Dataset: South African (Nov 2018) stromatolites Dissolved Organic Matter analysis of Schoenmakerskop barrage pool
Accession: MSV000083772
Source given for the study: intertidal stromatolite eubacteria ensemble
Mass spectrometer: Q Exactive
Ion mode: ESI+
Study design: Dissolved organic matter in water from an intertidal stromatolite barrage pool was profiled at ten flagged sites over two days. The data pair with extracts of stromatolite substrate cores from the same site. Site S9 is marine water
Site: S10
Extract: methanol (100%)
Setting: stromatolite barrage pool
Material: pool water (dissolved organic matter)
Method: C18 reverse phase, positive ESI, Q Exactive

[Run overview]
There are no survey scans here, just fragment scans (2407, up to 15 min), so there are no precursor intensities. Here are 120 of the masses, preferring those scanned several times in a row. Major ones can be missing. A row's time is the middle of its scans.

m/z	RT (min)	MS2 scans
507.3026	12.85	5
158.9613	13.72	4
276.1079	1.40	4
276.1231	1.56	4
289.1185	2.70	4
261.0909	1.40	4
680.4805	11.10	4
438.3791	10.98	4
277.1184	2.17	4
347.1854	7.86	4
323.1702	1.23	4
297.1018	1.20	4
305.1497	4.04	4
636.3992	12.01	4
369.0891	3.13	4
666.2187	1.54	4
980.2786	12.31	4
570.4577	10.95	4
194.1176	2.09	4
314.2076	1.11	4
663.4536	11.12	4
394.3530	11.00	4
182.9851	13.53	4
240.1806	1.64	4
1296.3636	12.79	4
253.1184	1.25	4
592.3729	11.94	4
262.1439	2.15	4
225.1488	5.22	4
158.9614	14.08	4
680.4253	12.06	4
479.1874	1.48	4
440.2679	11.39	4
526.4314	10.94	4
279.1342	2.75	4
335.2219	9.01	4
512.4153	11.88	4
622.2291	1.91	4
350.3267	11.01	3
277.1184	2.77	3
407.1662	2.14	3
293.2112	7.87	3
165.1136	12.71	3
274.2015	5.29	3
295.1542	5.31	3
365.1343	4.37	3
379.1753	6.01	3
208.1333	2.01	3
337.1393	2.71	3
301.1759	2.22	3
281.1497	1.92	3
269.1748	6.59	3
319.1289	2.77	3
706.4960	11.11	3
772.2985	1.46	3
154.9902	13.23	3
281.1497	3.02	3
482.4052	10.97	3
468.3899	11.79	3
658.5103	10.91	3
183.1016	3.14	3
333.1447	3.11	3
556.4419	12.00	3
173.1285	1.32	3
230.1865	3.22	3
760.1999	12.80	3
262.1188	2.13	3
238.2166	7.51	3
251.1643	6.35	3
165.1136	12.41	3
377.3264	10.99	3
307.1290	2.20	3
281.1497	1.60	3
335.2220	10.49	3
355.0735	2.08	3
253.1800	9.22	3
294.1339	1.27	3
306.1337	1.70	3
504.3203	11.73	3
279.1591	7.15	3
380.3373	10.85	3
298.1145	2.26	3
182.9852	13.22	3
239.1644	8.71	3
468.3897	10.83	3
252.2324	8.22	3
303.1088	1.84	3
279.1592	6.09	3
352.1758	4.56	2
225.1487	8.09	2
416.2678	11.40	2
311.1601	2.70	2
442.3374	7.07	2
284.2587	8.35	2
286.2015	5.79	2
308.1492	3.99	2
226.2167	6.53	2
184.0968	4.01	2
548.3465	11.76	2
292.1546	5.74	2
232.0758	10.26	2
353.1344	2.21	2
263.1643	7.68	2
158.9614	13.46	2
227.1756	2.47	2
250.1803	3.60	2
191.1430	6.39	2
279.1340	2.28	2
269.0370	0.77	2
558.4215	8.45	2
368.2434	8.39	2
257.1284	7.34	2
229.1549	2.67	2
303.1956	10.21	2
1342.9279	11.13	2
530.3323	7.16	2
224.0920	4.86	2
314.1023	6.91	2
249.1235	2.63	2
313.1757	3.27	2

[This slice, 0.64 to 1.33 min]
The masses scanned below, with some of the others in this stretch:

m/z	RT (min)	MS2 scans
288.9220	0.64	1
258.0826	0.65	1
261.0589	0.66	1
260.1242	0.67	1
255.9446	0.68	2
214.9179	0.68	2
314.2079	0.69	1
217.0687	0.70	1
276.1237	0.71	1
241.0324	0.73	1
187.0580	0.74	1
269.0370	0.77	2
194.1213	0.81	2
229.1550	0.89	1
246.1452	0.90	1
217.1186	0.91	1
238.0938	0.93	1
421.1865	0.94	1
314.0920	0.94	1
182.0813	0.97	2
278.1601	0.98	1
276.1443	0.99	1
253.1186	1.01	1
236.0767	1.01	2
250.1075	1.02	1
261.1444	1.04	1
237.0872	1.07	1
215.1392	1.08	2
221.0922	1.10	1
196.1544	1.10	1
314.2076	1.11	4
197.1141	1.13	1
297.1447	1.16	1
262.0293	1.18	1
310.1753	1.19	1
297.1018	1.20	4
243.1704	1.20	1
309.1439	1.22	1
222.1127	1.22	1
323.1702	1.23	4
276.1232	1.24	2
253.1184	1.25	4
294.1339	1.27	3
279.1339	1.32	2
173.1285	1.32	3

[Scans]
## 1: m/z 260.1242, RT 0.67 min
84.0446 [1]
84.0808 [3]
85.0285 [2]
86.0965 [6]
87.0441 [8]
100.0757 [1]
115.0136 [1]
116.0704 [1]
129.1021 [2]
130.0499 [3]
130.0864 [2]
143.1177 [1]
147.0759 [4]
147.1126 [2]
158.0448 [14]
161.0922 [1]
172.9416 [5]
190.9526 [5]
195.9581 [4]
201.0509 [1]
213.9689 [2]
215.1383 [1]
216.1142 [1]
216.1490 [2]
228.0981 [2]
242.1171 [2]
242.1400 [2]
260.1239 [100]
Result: Best ion formula, uncertain: C10H18N3O5+. Another ion of the same compound would help confirm this. (p = 0.80).
Fragment ions:
260.1239: precursor
228.0981: C9H14N3O4+ loss of CH4O
201.0509: C7H9N2O5+ loss of C3H9N
161.0922: C6H13N2O3+ loss of C4H5NO2
158.0448: C6H8NO4+
147.1126: C6H15N2O2+
147.0759: C5H11N2O3+
143.1177: C7H15N2O+
130.0864: C6H12NO2+
130.0499: C5H8NO3+
129.1021: C6H13N2O+
116.0704: C5H10NO2+
115.0136: C3H3N2O3+
100.0757: C5H10NO+
87.0441: C4H7O2+
86.0965: C5H12N+
85.0285: C4H5O2+
84.0808: C5H10N+
84.0446: C4H6NO+

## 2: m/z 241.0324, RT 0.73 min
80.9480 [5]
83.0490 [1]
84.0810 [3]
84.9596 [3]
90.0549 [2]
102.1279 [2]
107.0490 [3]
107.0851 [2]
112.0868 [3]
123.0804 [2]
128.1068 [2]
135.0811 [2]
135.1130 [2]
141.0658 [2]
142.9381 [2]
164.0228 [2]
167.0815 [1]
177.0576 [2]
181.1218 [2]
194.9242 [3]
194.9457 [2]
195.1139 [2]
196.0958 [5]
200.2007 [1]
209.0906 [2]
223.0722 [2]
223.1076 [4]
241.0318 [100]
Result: Fragments with one fitting formula: 107.0490 C7H7O+, 90.0549 C3H8NO2+, 83.0490 C5H7O+. No formula scored well. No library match.

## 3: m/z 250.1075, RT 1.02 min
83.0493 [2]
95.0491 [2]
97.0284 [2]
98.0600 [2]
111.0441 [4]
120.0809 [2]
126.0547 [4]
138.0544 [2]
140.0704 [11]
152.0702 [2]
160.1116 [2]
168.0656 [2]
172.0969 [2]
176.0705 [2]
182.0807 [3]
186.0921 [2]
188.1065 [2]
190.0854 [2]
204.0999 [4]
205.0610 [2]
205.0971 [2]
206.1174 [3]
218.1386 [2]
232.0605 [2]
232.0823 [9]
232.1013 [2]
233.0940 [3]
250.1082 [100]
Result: Best ion formula, uncertain: C13H16NO4+. (p = 0.77).
Fragment ions:
250.1082: precursor
206.1174: C12H16NO2+ loss of CO2
190.0854: C11H12NO2+ loss of C2H4O2
188.1065: C12H14NO+ loss of CH2O3
186.0921: C12H12NO+ loss of CH2O2 + H2O
182.0807: C9H12NO3+ loss of C4H4O
176.0705: C10H10NO2+ loss of C3H6O2
168.0656: C8H10NO3+ loss of C5H6O
160.1116: C11H14N+ loss of C2H2O4
152.0702: C8H10NO2+ loss of C5H6O2
140.0704: C7H10NO2+
138.0544: C7H8NO2+
126.0547: C6H8NO2+
120.0809: C8H10N+
111.0441: C6H7O2+
98.0600: C5H8NO+
97.0284: C5H5O2+
95.0491: C6H7O+
83.0493: C5H7O+

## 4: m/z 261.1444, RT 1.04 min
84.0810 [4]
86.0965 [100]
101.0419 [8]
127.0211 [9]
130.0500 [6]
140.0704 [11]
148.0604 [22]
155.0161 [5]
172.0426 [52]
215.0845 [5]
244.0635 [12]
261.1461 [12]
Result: Tentatively Isoleucylglutamate, CCC(C)C(N)C(=O)NC(CCC(=O)O)C(=O)O or a related isomer (C11H20N2O5, [M+H]+). (p = 0.51). Likely class: Carboxylic acids and derivatives.
Fragment ions:
261.1461: precursor
148.0604: C5H10NO4+
140.0704: C7H10NO2+
130.0500: C5H8NO3+
86.0965: C5H12N+
84.0810: C5H10N+

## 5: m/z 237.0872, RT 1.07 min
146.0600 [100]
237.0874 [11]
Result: The ion is C11H13N2O4+. (p = 0.99).
Fragment ions:
237.0874: precursor
146.0600: C9H8NO+ loss of C2H5NO3
Possible structures for C11H12N2O4 [M+H]+ (probability):
3-(3-hydroxy-2-oxo-2,3-dihydro-1H-indol-3-yl)-alanine, NC(CC1(O)C(=O)Nc2ccccc21)C(=O)O 34%
O=C(O)C(Cc1c[nH]c2ccc(O)cc12)NO 6%
Formylkynurenine, NC(CC(=O)c1ccccc1NC=O)C(=O)O 4%
something else 56%

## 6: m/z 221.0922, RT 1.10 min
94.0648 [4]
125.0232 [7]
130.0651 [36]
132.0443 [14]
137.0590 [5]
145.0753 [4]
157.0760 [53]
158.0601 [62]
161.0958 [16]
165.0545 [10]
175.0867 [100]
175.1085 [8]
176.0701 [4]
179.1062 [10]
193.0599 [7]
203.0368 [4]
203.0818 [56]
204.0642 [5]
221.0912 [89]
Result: [M+H]+ of C11H12N2O3; best candidate, uncertain: Oxindolylalanine, NC(CC1C(=O)Nc2ccccc21)C(=O)O. (p = 0.60).
Fragment ions:
221.0912: precursor
203.0818: C11H11N2O2+ loss of H2O
193.0599: C9H9N2O3+ loss of C2H4
176.0701: C10H10NO2+ loss of CH3NO
175.0867: C10H11N2O+ loss of CH2O2
165.0545: C9H9O3+ loss of C2H4N2
158.0601: C10H8NO+ loss of CH5NO2
157.0760: C10H9N2+ loss of CH2O2 + H2O
145.0753: C9H9N2+ loss of C2H4O3
137.0590: C8H9O2+ loss of C3H4N2O
132.0443: C8H6NO+ loss of C3H7NO2
130.0651: C9H8N+ loss of C2H5NO3
125.0232: C6H5O3+ loss of C5H8N2
94.0648: C6H8N+
Possible structures for C11H12N2O3 [M+H]+ (probability):
Oxindolylalanine, NC(CC1C(=O)Nc2ccccc21)C(=O)O 60%
O=C(O)C1CC2c3ccccc3NOC2N1 4%
2-(3-amino-2-oxo-3,4-dihydro-1H-quinolin-4-yl)acetic acid, NC1C(=O)Nc2ccccc2C1CC(=O)O 4%
O=C(O)C1CC2(O)c3ccccc3NC2N1 3%
something else 29%

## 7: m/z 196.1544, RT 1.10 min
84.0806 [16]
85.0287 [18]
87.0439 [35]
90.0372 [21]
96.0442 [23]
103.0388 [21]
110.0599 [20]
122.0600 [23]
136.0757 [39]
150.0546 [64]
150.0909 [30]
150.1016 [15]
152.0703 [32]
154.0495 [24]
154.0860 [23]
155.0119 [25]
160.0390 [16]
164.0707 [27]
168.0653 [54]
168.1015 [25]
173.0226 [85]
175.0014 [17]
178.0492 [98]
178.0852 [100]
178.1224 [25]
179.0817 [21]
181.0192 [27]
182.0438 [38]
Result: Best ion formula, uncertain: C8H22NO4+. This scan alone may not settle the call.

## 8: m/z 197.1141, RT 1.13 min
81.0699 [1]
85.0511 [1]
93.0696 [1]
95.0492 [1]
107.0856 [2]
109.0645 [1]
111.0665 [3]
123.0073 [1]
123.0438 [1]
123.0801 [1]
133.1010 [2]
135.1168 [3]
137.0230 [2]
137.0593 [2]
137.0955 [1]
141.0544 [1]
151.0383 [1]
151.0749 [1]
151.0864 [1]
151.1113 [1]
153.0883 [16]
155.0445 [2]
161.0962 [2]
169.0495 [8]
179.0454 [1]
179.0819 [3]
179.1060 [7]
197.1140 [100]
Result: Best ion formula, uncertain: C7H13N6O+. This scan alone may not settle the call.

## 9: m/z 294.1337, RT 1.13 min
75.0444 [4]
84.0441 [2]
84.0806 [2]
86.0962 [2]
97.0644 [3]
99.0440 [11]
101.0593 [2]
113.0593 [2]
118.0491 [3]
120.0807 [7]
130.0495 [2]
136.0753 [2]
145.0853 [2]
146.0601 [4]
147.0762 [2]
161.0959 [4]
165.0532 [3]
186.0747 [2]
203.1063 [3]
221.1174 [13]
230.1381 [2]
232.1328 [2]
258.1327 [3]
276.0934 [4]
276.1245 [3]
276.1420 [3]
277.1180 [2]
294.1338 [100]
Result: Likely formula C15H19NO5 ([M+H]+, ion C15H20NO5+). (p = 0.83).
Fragment ions:
294.1338: precursor
232.1328: C14H18NO2+ loss of CH2O3
221.1174: C13H17O3+ loss of C2H3NO2
203.1063: C13H15O2+ loss of C2H5NO3
161.0959: C11H13O+
146.0601: C9H8NO+
145.0853: C7H13O3+
136.0753: C8H10NO+
130.0495: C5H8NO3+
120.0807: C8H10N+
118.0491: C4H8NO3+
113.0593: C6H9O2+
101.0593: C5H9O2+
99.0440: C5H7O2+
97.0644: C6H9O+
86.0962: C5H12N+
84.0806: C5H10N+
84.0441: C4H6NO+
75.0444: C3H7O2+

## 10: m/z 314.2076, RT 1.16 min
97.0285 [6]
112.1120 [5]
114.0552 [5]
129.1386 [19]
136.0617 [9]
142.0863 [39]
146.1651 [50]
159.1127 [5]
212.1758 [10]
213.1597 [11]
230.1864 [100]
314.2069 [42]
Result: Ranked ion formulas (unconfirmed): C15H28N3O4+ 0.52. The first would be C15H27N3O4 as [M+H]+. If C15H28N3O4+: fragments: 230.1864 C11H24N3O2+, 213.1597 C11H21N2O2+, 212.1758 C11H22N3O+, 159.1127 C7H15N2O2+, 146.1651 C7H20N3+, 142.0863 C7H12NO2+, 129.1386 C7H17N2+, 114.0552 C5H8NO2+, 112.1120 C7H14N+, 97.0285 C5H5O2+. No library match.

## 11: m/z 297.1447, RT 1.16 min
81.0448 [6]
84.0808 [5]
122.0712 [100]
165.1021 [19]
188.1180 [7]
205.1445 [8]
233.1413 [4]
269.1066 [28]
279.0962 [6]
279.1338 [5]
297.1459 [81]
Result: Best ion formula, uncertain: C15H17N6O+. (p = 0.74).
Fragment ions:
297.1459: precursor
188.1180: C11H14N3+
165.1021: C9H13N2O+
122.0712: C6H8N3+
84.0808: C5H10N+
81.0448: C4H5N2+

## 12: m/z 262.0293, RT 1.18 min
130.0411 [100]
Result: [M+H]+ of C8H8FN3O4S; best candidate, uncertain: Emtricitabine carboxylic acid, Nc1nc(=O)n(C2CSC(C(=O)O)O2)cc1F. (p = 0.57).
Fragment ions:
130.0411: C4H5FN3O+
Possible structures for C8H8FN3O4S [M+H]+ (probability):
Emtricitabine carboxylic acid, Nc1nc(=O)n(C2CSC(C(=O)O)O2)cc1F 57%
something else 43%

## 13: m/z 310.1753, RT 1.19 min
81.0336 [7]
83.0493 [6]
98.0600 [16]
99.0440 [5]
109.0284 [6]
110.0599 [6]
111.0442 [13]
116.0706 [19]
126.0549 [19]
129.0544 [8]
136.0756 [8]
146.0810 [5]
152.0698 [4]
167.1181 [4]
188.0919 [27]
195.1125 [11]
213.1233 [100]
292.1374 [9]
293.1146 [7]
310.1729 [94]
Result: Ranked ion formulas (unconfirmed): C15H24N3O4+ 0.64. The first would be C15H23N3O4 as [M+H]+. If C15H24N3O4+: fragments: 213.1233 C10H17N2O3+, 195.1125 C10H15N2O2+, 188.0919 C8H14NO4+, 167.1181 C9H15N2O+, 152.0698 C8H10NO2+, 146.0810 C6H12NO3+, 136.0756 C8H10NO+, 129.0544 C6H9O3+, 126.0549 C6H8NO2+, 116.0706 C5H10NO2+, 111.0442 C6H7O2+, 110.0599 C6H8NO+, 109.0284 C6H5O2+, 99.0440 C5H7O2+, 98.0600 C5H8NO+, 83.0493 C5H7O+, 81.0336 C5H5O+. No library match.

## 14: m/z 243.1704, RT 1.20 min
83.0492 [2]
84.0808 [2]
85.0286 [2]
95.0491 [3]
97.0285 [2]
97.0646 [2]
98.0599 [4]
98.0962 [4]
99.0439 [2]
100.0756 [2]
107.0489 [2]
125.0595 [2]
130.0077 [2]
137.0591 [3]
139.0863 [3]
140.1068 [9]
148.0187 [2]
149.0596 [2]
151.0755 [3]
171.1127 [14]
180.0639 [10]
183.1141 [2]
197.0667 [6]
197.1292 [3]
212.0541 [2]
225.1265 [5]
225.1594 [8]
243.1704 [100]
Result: The ion is C12H23N2O3+. This scan alone may not settle the call. (p = 0.94).
Fragment ions:
243.1704: precursor
225.1594: C12H21N2O2+ loss of H2O
197.1292: C10H17N2O2+ loss of C2H6O
171.1127: C8H15N2O2+ loss of C4H8O
151.0755: C9H11O2+
140.1068: C8H14NO+
139.0863: C7H11N2O+
125.0595: C7H9O2+
107.0489: C7H7O+
100.0756: C5H10NO+
99.0439: C5H7O2+
98.0962: C6H12N+
98.0599: C5H8NO+
97.0646: C6H9O+
97.0285: C5H5O2+
95.0491: C6H7O+
85.0286: C4H5O2+
84.0808: C5H10N+
83.0492: C5H7O+

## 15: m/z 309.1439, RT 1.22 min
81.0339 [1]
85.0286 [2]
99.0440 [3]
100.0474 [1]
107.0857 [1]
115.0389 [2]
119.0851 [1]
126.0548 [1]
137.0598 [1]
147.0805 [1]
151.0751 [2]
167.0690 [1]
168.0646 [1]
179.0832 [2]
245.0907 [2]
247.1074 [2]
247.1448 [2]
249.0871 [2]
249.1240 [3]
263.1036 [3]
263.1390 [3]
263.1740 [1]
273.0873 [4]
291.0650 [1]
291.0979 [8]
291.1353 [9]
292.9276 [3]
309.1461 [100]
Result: Likely formula C15H20N2O5 ([M+H]+, ion C15H21N2O5+). This scan alone may not settle the call. (p = 0.70).
Fragment ions:
309.1461: precursor
263.1390: C14H19N2O3+ loss of CH2O2
249.1240: C13H17N2O3+ loss of C2H4O2
249.0871: C12H13N2O4+ loss of C3H8O
247.1448: C14H19N2O2+ loss of CH2O3
247.1074: C13H15N2O3+ loss of C2H6O2
168.0646: C8H10NO3+
151.0751: C9H11O2+
147.0805: C10H11O+
137.0598: C8H9O2+
126.0548: C6H8NO2+
119.0851: C9H11+
115.0389: C5H7O3+
107.0857: C8H11+
99.0440: C5H7O2+
85.0286: C4H5O2+
81.0339: C5H5O+

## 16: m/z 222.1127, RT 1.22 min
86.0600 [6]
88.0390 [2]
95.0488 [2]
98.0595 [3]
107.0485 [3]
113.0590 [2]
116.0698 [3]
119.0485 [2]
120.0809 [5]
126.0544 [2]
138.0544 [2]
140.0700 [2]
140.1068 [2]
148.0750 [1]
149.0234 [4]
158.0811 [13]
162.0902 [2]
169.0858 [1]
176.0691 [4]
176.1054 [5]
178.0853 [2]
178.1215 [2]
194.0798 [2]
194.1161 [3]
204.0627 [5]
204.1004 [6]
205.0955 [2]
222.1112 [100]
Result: The ion is C12H16NO3+. (p = 0.99).
Fragment ions:
222.1112: precursor
178.0853: C10H12NO2+ loss of C2H4O
169.0858: C9H13O3+ loss of C3H3N
158.0811: C7H12NO3+ loss of C5H4
149.0234: C8H5O3+ loss of C4H11N
148.0750: C9H10NO+ loss of C3H6O2
140.1068: C8H14NO+ loss of C4H2O2
140.0700: C7H10NO2+ loss of C5H6O
138.0544: C7H8NO2+ loss of C5H8O
126.0544: C6H8NO2+ loss of C6H8O
120.0809: C8H10N+
119.0485: C8H7O+
116.0698: C5H10NO2+
113.0590: C6H9O2+
107.0485: C7H7O+
98.0595: C5H8NO+
95.0488: C6H7O+
88.0390: C3H6NO2+
86.0600: C4H8NO+

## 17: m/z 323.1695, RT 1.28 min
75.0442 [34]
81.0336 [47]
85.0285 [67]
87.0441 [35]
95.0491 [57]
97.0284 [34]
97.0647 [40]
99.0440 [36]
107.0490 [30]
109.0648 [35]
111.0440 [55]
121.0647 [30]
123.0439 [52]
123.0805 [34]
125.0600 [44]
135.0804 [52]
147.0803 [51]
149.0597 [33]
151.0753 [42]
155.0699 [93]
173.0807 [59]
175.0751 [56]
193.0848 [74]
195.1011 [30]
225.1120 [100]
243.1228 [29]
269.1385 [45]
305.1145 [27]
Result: Neutral losses: 3 H2O to 269.1385. Fragments with one fitting formula: 173.0807 C8H13O4+, 151.0753 C9H11O2+, 135.0804 C9H11O+, 125.0600 C7H9O2+, 123.0805 C8H11O+, 123.0439 C7H7O2+, 121.0647 C8H9O+, 111.0440 C6H7O2+, 109.0648 C7H9O+, 107.0490 C7H7O+, 99.0440 C5H7O2+, 97.0647 C6H9O+, 97.0284 C5H5O2+, 95.0491 C6H7O+, 87.0441 C4H7O2+, 85.0285 C4H5O2+, 81.0336 C5H5O+, 75.0442 C3H7O2+. No formula scored well. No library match.

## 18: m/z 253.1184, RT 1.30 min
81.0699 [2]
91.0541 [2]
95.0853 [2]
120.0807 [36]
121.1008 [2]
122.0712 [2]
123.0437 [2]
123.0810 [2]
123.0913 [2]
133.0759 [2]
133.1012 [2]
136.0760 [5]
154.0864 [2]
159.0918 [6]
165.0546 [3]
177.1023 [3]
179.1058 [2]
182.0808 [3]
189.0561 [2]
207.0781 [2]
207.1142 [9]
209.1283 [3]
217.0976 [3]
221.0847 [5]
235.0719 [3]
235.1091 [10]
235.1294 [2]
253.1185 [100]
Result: Likely formula C12H16N2O4 ([M+H]+, ion C12H17N2O4+). (p = 0.78).
Fragment ions:
253.1185: precursor
217.0976: C12H13N2O2+ loss of 2 H2O
209.1283: C11H17N2O2+ loss of CO2
182.0808: C9H12NO3+ loss of C3H5NO
179.1058: C11H15O2+ loss of CH2N2O2
177.1023: C10H13N2O+ loss of C2H4O3
165.0546: C9H9O3+ loss of C3H8N2O
159.0918: C10H11N2+ loss of C2H6O4
154.0864: C8H12NO2+ loss of C4H5NO2
136.0760: C8H10NO+
133.1012: C10H13+
133.0759: C8H9N2+
123.0913: C7H11N2+
123.0810: C8H11O+
123.0437: C7H7O2+
120.0807: C8H10N+
95.0853: C7H11+
91.0541: C7H7+
81.0699: C6H9+

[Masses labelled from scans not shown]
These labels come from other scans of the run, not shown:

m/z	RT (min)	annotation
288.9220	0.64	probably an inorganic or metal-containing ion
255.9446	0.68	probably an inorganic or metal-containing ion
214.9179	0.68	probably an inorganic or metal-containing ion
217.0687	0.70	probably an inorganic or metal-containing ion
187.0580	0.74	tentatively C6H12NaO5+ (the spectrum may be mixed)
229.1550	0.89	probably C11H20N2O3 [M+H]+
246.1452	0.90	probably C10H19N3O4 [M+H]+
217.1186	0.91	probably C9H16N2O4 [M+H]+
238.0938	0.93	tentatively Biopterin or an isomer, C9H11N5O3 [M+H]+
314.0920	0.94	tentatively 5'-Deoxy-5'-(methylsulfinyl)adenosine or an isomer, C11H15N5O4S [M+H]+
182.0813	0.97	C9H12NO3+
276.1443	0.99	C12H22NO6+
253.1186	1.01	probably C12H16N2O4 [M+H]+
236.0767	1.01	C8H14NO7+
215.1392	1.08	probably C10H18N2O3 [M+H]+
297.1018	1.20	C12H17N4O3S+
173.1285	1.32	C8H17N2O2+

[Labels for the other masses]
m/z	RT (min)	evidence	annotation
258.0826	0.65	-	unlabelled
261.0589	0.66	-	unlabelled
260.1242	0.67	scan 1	tentatively C10H18N3O5+
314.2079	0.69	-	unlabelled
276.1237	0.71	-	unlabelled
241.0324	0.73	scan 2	unlabelled
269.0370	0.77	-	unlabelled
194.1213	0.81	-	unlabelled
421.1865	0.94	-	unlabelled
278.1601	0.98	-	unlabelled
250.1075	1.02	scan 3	tentatively C13H16NO4+
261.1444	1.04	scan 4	tentatively Isoleucylglutamate or an isomer, C11H20N2O5 [M+H]+
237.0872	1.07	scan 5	C11H13N2O4+
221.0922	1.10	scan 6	tentatively Oxindolylalanine, C11H12N2O3 [M+H]+
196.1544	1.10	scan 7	tentatively C8H22NO4+
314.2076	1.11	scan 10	unlabelled
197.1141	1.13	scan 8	tentatively C7H13N6O+
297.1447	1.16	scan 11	tentatively C15H17N6O+
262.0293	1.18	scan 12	tentatively Emtricitabine carboxylic acid, C8H8FN3O4S [M+H]+
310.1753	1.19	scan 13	unlabelled
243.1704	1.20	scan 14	probably C12H23N2O3+
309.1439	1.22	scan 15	probably C15H20N2O5 [M+H]+
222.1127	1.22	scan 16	C12H16NO3+
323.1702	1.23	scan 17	unlabelled
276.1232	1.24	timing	probably [M+H-H2O]+ of the molecule that gives 294.1339 (C15H19NO5)
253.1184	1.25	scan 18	probably C12H16N2O4 [M+H]+
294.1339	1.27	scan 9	probably C15H19NO5 [M+H]+
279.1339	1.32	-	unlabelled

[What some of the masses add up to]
- At 1.27 min, 2 masses probably come from one molecule, C15H19NO5: 294.1339 [M+H]+ and 276.1232 [M+H-H2O]+.